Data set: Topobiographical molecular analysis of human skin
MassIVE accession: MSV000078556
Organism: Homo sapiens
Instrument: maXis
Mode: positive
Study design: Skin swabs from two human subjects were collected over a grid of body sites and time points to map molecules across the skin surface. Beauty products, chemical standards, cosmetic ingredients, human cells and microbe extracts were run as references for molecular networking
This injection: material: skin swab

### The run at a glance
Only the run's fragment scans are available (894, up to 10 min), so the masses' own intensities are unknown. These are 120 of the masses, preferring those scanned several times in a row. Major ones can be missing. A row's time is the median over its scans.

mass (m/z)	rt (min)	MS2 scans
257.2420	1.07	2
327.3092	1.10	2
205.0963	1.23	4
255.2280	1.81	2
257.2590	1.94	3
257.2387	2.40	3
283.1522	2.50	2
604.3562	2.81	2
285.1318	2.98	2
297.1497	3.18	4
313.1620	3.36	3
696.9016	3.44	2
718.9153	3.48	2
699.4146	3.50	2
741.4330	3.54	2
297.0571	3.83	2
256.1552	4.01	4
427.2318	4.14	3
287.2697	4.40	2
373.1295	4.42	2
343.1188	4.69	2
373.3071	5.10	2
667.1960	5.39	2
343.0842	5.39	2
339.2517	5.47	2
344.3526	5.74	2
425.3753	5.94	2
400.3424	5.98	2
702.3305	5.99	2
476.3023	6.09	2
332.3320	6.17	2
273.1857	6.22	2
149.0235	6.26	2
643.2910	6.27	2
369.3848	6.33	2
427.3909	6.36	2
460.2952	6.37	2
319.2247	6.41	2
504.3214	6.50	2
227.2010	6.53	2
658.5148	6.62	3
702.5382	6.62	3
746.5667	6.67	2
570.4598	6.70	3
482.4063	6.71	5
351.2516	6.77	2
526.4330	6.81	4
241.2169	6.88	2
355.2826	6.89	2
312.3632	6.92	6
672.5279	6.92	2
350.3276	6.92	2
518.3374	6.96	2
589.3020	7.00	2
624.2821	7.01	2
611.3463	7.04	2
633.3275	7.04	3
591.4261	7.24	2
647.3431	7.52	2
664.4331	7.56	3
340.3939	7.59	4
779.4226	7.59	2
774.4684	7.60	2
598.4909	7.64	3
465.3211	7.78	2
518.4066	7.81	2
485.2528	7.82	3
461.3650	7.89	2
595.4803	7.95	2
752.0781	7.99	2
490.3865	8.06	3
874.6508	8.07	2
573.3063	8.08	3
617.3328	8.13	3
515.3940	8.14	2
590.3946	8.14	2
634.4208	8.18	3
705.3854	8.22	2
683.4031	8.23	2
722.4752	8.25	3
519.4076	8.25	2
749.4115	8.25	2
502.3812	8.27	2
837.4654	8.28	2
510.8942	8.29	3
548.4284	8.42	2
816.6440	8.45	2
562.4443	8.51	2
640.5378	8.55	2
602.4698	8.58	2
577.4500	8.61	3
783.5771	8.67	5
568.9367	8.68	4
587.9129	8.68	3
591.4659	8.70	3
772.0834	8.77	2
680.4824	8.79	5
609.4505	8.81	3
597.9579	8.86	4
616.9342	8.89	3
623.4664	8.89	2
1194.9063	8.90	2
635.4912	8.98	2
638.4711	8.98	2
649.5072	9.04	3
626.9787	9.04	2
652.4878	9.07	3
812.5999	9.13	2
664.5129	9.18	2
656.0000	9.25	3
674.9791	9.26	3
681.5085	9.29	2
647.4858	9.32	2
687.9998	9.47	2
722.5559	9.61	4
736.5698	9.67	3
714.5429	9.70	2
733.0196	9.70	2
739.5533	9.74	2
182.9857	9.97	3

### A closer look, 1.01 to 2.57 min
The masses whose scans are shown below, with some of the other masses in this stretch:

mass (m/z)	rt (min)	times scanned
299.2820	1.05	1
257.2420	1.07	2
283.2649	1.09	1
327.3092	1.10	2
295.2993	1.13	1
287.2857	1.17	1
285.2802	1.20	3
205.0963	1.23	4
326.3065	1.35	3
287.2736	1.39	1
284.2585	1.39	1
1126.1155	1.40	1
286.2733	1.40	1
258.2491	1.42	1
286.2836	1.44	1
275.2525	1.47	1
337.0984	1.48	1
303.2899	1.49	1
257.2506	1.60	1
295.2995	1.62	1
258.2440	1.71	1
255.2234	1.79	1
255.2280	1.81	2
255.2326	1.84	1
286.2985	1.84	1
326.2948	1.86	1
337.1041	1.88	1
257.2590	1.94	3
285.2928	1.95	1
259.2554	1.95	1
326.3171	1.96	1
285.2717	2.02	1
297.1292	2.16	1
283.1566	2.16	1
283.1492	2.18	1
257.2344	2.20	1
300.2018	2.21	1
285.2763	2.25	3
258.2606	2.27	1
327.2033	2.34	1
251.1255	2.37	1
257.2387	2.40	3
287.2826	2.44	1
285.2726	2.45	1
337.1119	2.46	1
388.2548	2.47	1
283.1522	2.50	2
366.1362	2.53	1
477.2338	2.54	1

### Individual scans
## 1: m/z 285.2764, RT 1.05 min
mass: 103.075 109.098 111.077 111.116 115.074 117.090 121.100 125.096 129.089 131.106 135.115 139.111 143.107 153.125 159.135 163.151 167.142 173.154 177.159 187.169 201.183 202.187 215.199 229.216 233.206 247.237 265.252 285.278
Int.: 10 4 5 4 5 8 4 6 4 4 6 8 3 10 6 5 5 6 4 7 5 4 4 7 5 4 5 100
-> Tentative composition C18H37O2+. Estimated probability 0.71.
Peaks: m/z 103.075 C5H11O2+; m/z 111.116 C8H15+; m/z 115.074 C6H11O2+; m/z 117.090 C6H13O2+; m/z 121.100 C9H13+; m/z 125.096 C8H13O+; m/z 129.089 C7H13O2+; m/z 131.106 C7H15O2+; m/z 135.115 C10H15+; m/z 139.111 C9H15O+; m/z 143.107 C8H15O2+; m/z 153.125 C10H17O+; m/z 173.154 C10H21O2+; m/z 187.169 C11H23O2+ (C7H14 lost); m/z 201.183 C12H25O2+ (C6H12 lost); m/z 215.199 C13H27O2+ (C5H10 lost); m/z 229.216 C14H29O2+ (C4H8 lost); m/z 285.278 C18H37O2+ (precursor)

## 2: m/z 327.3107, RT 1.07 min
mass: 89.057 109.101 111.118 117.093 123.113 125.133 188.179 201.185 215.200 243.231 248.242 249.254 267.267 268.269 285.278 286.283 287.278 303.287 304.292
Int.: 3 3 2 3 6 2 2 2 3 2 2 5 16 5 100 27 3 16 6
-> Tentative composition C20H40NO2+. What was isolated is the M+1 isotope of that ion. Estimated probability 0.50.

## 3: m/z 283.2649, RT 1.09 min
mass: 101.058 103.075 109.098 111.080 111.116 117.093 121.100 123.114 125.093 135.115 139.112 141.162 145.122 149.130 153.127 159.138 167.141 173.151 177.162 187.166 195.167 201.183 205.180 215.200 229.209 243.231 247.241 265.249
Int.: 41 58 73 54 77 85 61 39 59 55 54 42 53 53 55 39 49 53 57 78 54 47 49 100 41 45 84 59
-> Tentative composition C18H35O2+. Estimated probability 0.87.
Peaks: m/z 101.058 C5H9O2+; m/z 103.075 C5H11O2+; m/z 111.080 C7H11O+; m/z 111.116 C8H15+; m/z 121.100 C9H13+; m/z 123.114 C9H15+; m/z 125.093 C8H13O+; m/z 135.115 C10H15+; m/z 139.112 C9H15O+; m/z 141.162 C10H21+; m/z 145.122 C8H17O2+; m/z 149.130 C11H17+; m/z 153.127 C10H17O+; m/z 159.138 C9H19O2+; m/z 167.141 C11H19O+; m/z 173.151 C10H21O2+; m/z 187.166 C11H23O2+ (C7H12 lost); m/z 201.183 C12H25O2+ (C6H10 lost); m/z 215.200 C13H27O2+ (C5H8 lost); m/z 243.231 C15H31O2+ (C3H4 lost); m/z 247.241 C18H31+ (2 H2O lost); m/z 265.249 C18H33O+ (H2O lost)

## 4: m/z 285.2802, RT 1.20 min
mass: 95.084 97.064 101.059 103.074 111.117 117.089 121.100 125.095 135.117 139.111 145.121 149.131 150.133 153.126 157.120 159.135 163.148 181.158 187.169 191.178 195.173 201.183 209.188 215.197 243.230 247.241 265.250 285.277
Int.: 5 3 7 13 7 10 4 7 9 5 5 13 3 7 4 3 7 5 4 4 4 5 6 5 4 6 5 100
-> Tentative composition C18H37O2+. Estimated probability 0.82.
Peaks: m/z 95.084 C7H11+; m/z 97.064 C6H9O+; m/z 101.059 C5H9O2+; m/z 103.074 C5H11O2+; m/z 111.117 C8H15+; m/z 117.089 C6H13O2+; m/z 121.100 C9H13+; m/z 125.095 C8H13O+; m/z 135.117 C10H15+; m/z 139.111 C9H15O+; m/z 145.121 C8H17O2+; m/z 149.131 C11H17+; m/z 153.126 C10H17O+; m/z 157.120 C9H17O2+; m/z 187.169 C11H23O2+ (C7H14 lost); m/z 201.183 C12H25O2+ (C6H12 lost); m/z 215.197 C13H27O2+ (C5H10 lost); m/z 243.230 C15H31O2+ (C3H6 lost); m/z 285.277 C18H37O2+ (precursor)

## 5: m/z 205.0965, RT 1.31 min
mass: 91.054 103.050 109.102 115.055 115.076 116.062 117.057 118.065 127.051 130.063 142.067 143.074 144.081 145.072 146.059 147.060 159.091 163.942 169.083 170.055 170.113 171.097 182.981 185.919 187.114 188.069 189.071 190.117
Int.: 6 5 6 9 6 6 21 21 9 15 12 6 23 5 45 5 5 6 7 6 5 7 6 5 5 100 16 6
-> Likely Tryptophan, NC(Cc1c[nH]c2ccccc12)C(=O)O (C11H12N2O2, [M+H]+). Estimated probability 0.81. Class: Indoles and derivatives.
Peaks: m/z 91.054 C7H7+; m/z 103.050 C3H7N2O2+; m/z 109.102 C8H13+ (C3N2O2 lost); m/z 115.055 C9H7+ (C2H6N2O2 lost); m/z 118.065 C8H8N+ (*c1c[nH]c2ccccc12); m/z 127.051 C5H7N2O2+ (C6H6 lost); m/z 130.063 C9H8N+ indolylmethyl (quinolinium); m/z 144.081 C10H10N+ (CH3NO2 lost); m/z 146.059 C9H8NO+ (C2H5NO lost); m/z 159.091 C10H11N2+ tryptophan immonium; m/z 188.069 C11H10NO2+ (NH3 lost)
Candidates for C11H12N2O2 [M+H]+, with the chance of each: Tryptophan, NC(Cc1c[nH]c2ccccc12)C(=O)O, p=0.81; not listed, p=0.19

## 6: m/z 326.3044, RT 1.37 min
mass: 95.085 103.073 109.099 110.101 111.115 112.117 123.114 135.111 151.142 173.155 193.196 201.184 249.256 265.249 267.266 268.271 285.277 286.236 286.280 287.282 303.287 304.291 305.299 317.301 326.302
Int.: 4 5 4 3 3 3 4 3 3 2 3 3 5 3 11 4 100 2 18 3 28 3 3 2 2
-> Tentative composition C20H40NO2+. A better scan would help confirm this. Estimated probability 0.77.
Peaks: m/z 95.085 C7H11+; m/z 103.073 C5H11O2+; m/z 109.099 C8H13+; m/z 249.256 C18H33+ (C2H7NO2 lost); m/z 267.266 C18H35O+ (C2H5NO lost); m/z 285.277 C18H37O2+ (C2H3N lost); m/z 326.302 C20H40NO2+ (precursor)

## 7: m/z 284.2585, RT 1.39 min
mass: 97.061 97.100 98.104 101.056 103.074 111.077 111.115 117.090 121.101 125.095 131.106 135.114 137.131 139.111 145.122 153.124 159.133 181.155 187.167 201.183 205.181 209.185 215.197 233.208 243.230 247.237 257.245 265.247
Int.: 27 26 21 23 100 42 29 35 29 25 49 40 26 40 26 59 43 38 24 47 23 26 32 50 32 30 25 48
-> Tentative composition C17H34NO2+. Estimated probability 0.72.
Peaks: m/z 97.100 C7H13+; m/z 103.074 C5H11O2+; m/z 111.115 C8H15+; m/z 117.090 C6H13O2+; m/z 121.101 C9H13+; m/z 125.095 C8H13O+; m/z 131.106 C7H15O2+; m/z 135.114 C10H15+; m/z 137.131 C10H17+; m/z 139.111 C9H15O+; m/z 145.122 C8H17O2+; m/z 187.167 C11H23O2+ (C6H11N lost); m/z 201.183 C12H25O2+ (C5H9N lost); m/z 215.197 C13H27O2+ (C4H7N lost); m/z 243.230 C15H31O2+ (C2H3N lost); m/z 257.245 C16H33O2+ (HCN lost)

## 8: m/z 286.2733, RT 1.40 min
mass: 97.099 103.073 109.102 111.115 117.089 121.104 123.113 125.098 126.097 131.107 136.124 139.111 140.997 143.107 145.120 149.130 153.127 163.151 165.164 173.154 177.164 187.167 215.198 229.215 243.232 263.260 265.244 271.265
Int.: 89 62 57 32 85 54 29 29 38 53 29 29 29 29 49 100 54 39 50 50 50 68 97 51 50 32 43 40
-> Tentative composition C17H36NO2+. A better scan would help confirm this. Estimated probability 0.77.
Peaks: m/z 97.099 C7H13+; m/z 103.073 C5H11O2+; m/z 109.102 C8H13+; m/z 111.115 C8H15+; m/z 117.089 C6H13O2+; m/z 131.107 C7H15O2+; m/z 139.111 C9H15O+; m/z 143.107 C8H15O2+; m/z 145.120 C8H17O2+; m/z 149.130 C11H17+; m/z 153.127 C10H17O+; m/z 173.154 C10H21O2+; m/z 187.167 C11H23O2+ (C6H13N lost); m/z 215.198 C13H27O2+ (C4H9N lost); m/z 229.215 C14H29O2+ (C3H7N lost); m/z 243.232 C15H31O2+ (C2H5N lost)

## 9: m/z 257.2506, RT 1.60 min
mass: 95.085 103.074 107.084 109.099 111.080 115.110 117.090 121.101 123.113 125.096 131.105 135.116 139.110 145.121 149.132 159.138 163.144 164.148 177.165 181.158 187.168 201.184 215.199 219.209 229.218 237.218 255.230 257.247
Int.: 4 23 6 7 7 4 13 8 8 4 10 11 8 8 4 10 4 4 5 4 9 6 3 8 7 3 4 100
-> Tentative composition C16H33O2+. Estimated probability 0.80.
Peaks: m/z 95.085 C7H11+; m/z 103.074 C5H11O2+; m/z 107.084 C8H11+; m/z 109.099 C8H13+; m/z 111.080 C7H11O+; m/z 115.110 C7H15O+; m/z 117.090 C6H13O2+; m/z 121.101 C9H13+; m/z 125.096 C8H13O+; m/z 131.105 C7H15O2+; m/z 135.116 C10H15+; m/z 139.110 C9H15O+; m/z 145.121 C8H17O2+; m/z 159.138 C9H19O2+ (C7H14 lost); m/z 187.168 C11H23O2+ (C5H10 lost); m/z 201.184 C12H25O2+ (C4H8 lost); m/z 215.199 C13H27O2+ (C3H6 lost); m/z 257.247 C16H33O2+ (precursor)
Candidates for C16H32O2 [M+H]+, with the chance of each: Methyl pentadecanoate, CCCCCCCCCCCCCCC(=O)OC, p=0.12; not listed, p=0.88

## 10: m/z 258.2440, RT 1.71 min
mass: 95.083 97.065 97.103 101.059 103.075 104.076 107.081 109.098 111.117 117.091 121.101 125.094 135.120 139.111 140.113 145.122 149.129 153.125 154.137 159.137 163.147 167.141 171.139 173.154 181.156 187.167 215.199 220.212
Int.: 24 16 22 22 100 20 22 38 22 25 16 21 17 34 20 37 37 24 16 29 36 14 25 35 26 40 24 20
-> Tentative composition C15H32NO2+. Estimated probability 0.63.
Peaks: m/z 97.065 C6H9O+; m/z 101.059 C5H9O2+; m/z 103.075 C5H11O2+; m/z 111.117 C8H15+; m/z 117.091 C6H13O2+; m/z 121.101 C9H13+; m/z 125.094 C8H13O+; m/z 139.111 C9H15O+; m/z 145.122 C8H17O2+; m/z 159.137 C9H19O2+ (C6H13N lost); m/z 163.147 C12H19+; m/z 171.139 C10H19O2+ (C5H13N lost); m/z 173.154 C10H21O2+ (C5H11N lost); m/z 181.156 C12H21O+; m/z 187.167 C11H23O2+ (C4H9N lost); m/z 215.199 C13H27O2+ (C2H5N lost)

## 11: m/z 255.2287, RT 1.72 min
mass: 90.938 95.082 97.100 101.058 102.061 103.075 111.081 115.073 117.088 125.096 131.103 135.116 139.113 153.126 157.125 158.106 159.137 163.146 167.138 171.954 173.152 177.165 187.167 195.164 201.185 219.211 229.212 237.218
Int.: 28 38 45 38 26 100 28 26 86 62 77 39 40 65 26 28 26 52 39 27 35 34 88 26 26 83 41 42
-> Tentative composition C16H31O2+. A better scan would help confirm this. Estimated probability 0.79.
Peaks: m/z 97.100 C7H13+; m/z 101.058 C5H9O2+; m/z 103.075 C5H11O2+; m/z 111.081 C7H11O+; m/z 115.073 C6H11O2+; m/z 125.096 C8H13O+; m/z 135.116 C10H15+; m/z 153.126 C10H17O+; m/z 159.137 C9H19O2+ (C7H12 lost); m/z 173.152 C10H21O2+ (C6H10 lost); m/z 187.167 C11H23O2+ (C5H8 lost); m/z 201.185 C12H25O2+ (C4H6 lost); m/z 219.211 C16H27+ (2 H2O lost); m/z 237.218 C16H29O+ (H2O lost)
Candidates for C16H30O2 [M+H]+, with the chance of each: 5-hexadecanolide, CCCCCCCCCCCC1CCCC(=O)O1, p=0.08; 5-Dodecyldihydro-2(3H)-furanone, CCCCCCCCCCCCC1CCC(=O)O1, p=0.07; not listed, p=0.85

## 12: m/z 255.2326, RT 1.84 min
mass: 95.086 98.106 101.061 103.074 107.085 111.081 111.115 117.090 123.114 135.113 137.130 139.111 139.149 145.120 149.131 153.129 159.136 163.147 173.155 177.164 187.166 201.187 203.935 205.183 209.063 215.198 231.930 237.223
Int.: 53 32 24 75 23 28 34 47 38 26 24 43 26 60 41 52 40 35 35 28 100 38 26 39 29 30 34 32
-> Tentative composition C16H31O2+.

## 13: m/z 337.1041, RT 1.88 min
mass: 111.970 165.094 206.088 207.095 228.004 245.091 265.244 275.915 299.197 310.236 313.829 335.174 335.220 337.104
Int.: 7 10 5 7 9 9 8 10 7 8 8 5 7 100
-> Tentative composition C18H18NaO5+. This ion alone may not settle the call.

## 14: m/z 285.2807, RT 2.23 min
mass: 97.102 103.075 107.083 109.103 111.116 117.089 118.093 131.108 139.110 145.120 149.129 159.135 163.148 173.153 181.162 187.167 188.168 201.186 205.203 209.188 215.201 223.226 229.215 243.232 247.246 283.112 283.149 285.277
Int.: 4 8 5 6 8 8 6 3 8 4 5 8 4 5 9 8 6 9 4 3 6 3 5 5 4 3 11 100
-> Tentative composition C18H37O2+.

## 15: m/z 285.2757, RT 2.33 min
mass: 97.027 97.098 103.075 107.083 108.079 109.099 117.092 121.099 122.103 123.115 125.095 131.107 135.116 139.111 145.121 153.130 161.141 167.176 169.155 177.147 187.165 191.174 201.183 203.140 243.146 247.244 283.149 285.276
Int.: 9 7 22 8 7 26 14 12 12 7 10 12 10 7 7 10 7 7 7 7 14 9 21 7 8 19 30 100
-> Tentative composition C18H37O2+. A better scan would help confirm this.

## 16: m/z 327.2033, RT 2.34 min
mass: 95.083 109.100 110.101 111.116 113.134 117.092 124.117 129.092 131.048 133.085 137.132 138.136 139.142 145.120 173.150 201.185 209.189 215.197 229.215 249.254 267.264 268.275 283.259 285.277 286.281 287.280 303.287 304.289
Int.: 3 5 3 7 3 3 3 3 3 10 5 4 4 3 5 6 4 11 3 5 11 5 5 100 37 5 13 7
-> Tentative composition C14H31O8+. A better scan would help confirm this. Much of the strong signal is not assigned to this ion.

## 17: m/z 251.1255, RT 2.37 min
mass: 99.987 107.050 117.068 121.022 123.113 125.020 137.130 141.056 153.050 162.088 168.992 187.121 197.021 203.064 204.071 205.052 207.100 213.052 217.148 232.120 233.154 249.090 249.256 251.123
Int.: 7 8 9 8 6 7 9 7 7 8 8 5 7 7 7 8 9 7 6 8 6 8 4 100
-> Tentative composition C12H20NaO4+. A better scan would help confirm this.

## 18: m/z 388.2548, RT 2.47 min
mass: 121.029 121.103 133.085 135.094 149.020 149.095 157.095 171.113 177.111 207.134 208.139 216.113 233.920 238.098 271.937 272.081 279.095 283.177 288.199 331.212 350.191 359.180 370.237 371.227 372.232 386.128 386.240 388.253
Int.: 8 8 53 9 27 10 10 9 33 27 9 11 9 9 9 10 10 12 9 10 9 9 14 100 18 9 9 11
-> Likely Octaethylene glycol, OCCOCCOCCOCCOCCOCCOCCOCCO (C16H34O9, [M+NH4]+). Estimated probability 0.74. Class: Organooxygen compounds. A better scan would help confirm this.
Peaks: m/z 121.029 C7H5O2+; m/z 133.085 C6H13O3+ (*CCOCCOCCO); m/z 149.095 C10H13O+; m/z 177.111 C8H17O4+ (*CCOCCOCCOCCO); m/z 371.227 C16H35O9+ (NH3 lost); m/z 388.253 C16H38NO9+ (precursor)
Candidates for C16H34O9 [M+NH4]+, with the chance of each: Octaethylene glycol, OCCOCCOCCOCCOCCOCCOCCOCCO, p=0.74; not listed, p=0.26

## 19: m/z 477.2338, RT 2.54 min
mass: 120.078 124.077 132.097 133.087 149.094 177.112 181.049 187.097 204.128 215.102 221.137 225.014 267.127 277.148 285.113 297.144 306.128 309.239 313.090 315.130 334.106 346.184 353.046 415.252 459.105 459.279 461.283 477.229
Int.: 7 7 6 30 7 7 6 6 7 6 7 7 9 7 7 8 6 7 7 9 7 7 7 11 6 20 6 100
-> Tentative composition C20H38NaO11+. This ion alone may not settle the call.

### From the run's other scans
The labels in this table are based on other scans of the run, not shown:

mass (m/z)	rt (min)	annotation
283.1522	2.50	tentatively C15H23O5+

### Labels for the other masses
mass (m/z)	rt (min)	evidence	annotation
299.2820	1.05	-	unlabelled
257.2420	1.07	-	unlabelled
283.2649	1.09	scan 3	tentatively C18H35O2+
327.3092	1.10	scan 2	perhaps an isotope peak of C20H40NO2+
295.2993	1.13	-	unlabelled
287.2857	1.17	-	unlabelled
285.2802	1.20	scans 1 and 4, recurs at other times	tentatively C18H37O2+ (perhaps background, or a peak's tail)
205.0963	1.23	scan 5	likely Tryptophan, C11H12N2O2 [M+H]+
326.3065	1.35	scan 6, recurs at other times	tentatively C20H40NO2+ (perhaps background, or a peak's tail)
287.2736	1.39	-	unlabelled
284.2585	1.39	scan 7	tentatively C17H34NO2+
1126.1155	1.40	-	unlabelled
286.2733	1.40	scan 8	tentatively C17H36NO2+
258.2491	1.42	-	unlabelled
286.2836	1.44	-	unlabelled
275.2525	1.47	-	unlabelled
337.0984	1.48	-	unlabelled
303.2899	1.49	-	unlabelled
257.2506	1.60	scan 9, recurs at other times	tentatively C16H33O2+ (perhaps background, or a peak's tail)
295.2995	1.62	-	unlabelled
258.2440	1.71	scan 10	tentatively C15H32NO2+
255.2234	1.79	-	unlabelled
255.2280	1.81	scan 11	tentatively C16H31O2+
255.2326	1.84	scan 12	tentatively C16H31O2+
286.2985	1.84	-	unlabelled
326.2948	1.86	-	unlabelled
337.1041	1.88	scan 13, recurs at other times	tentatively C18H18NaO5+ (perhaps background, or a peak's tail)
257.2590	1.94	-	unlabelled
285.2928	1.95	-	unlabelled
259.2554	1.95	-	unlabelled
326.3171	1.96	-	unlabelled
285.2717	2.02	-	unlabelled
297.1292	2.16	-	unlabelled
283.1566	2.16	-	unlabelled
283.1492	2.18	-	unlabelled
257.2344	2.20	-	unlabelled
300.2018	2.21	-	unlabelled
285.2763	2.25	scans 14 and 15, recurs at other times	tentatively C18H37O2+ (perhaps background, or a peak's tail)
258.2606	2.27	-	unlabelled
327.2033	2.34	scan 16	tentatively C14H31O8+ (the spectrum may be mixed)
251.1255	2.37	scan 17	tentatively C12H20NaO4+
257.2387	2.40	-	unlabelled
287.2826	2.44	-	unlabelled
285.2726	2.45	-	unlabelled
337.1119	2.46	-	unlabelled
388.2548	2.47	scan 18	likely Octaethylene glycol, C16H34O9 [M+NH4]+, usually a lab contaminant
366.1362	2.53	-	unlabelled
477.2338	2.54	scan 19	tentatively C20H38NaO11+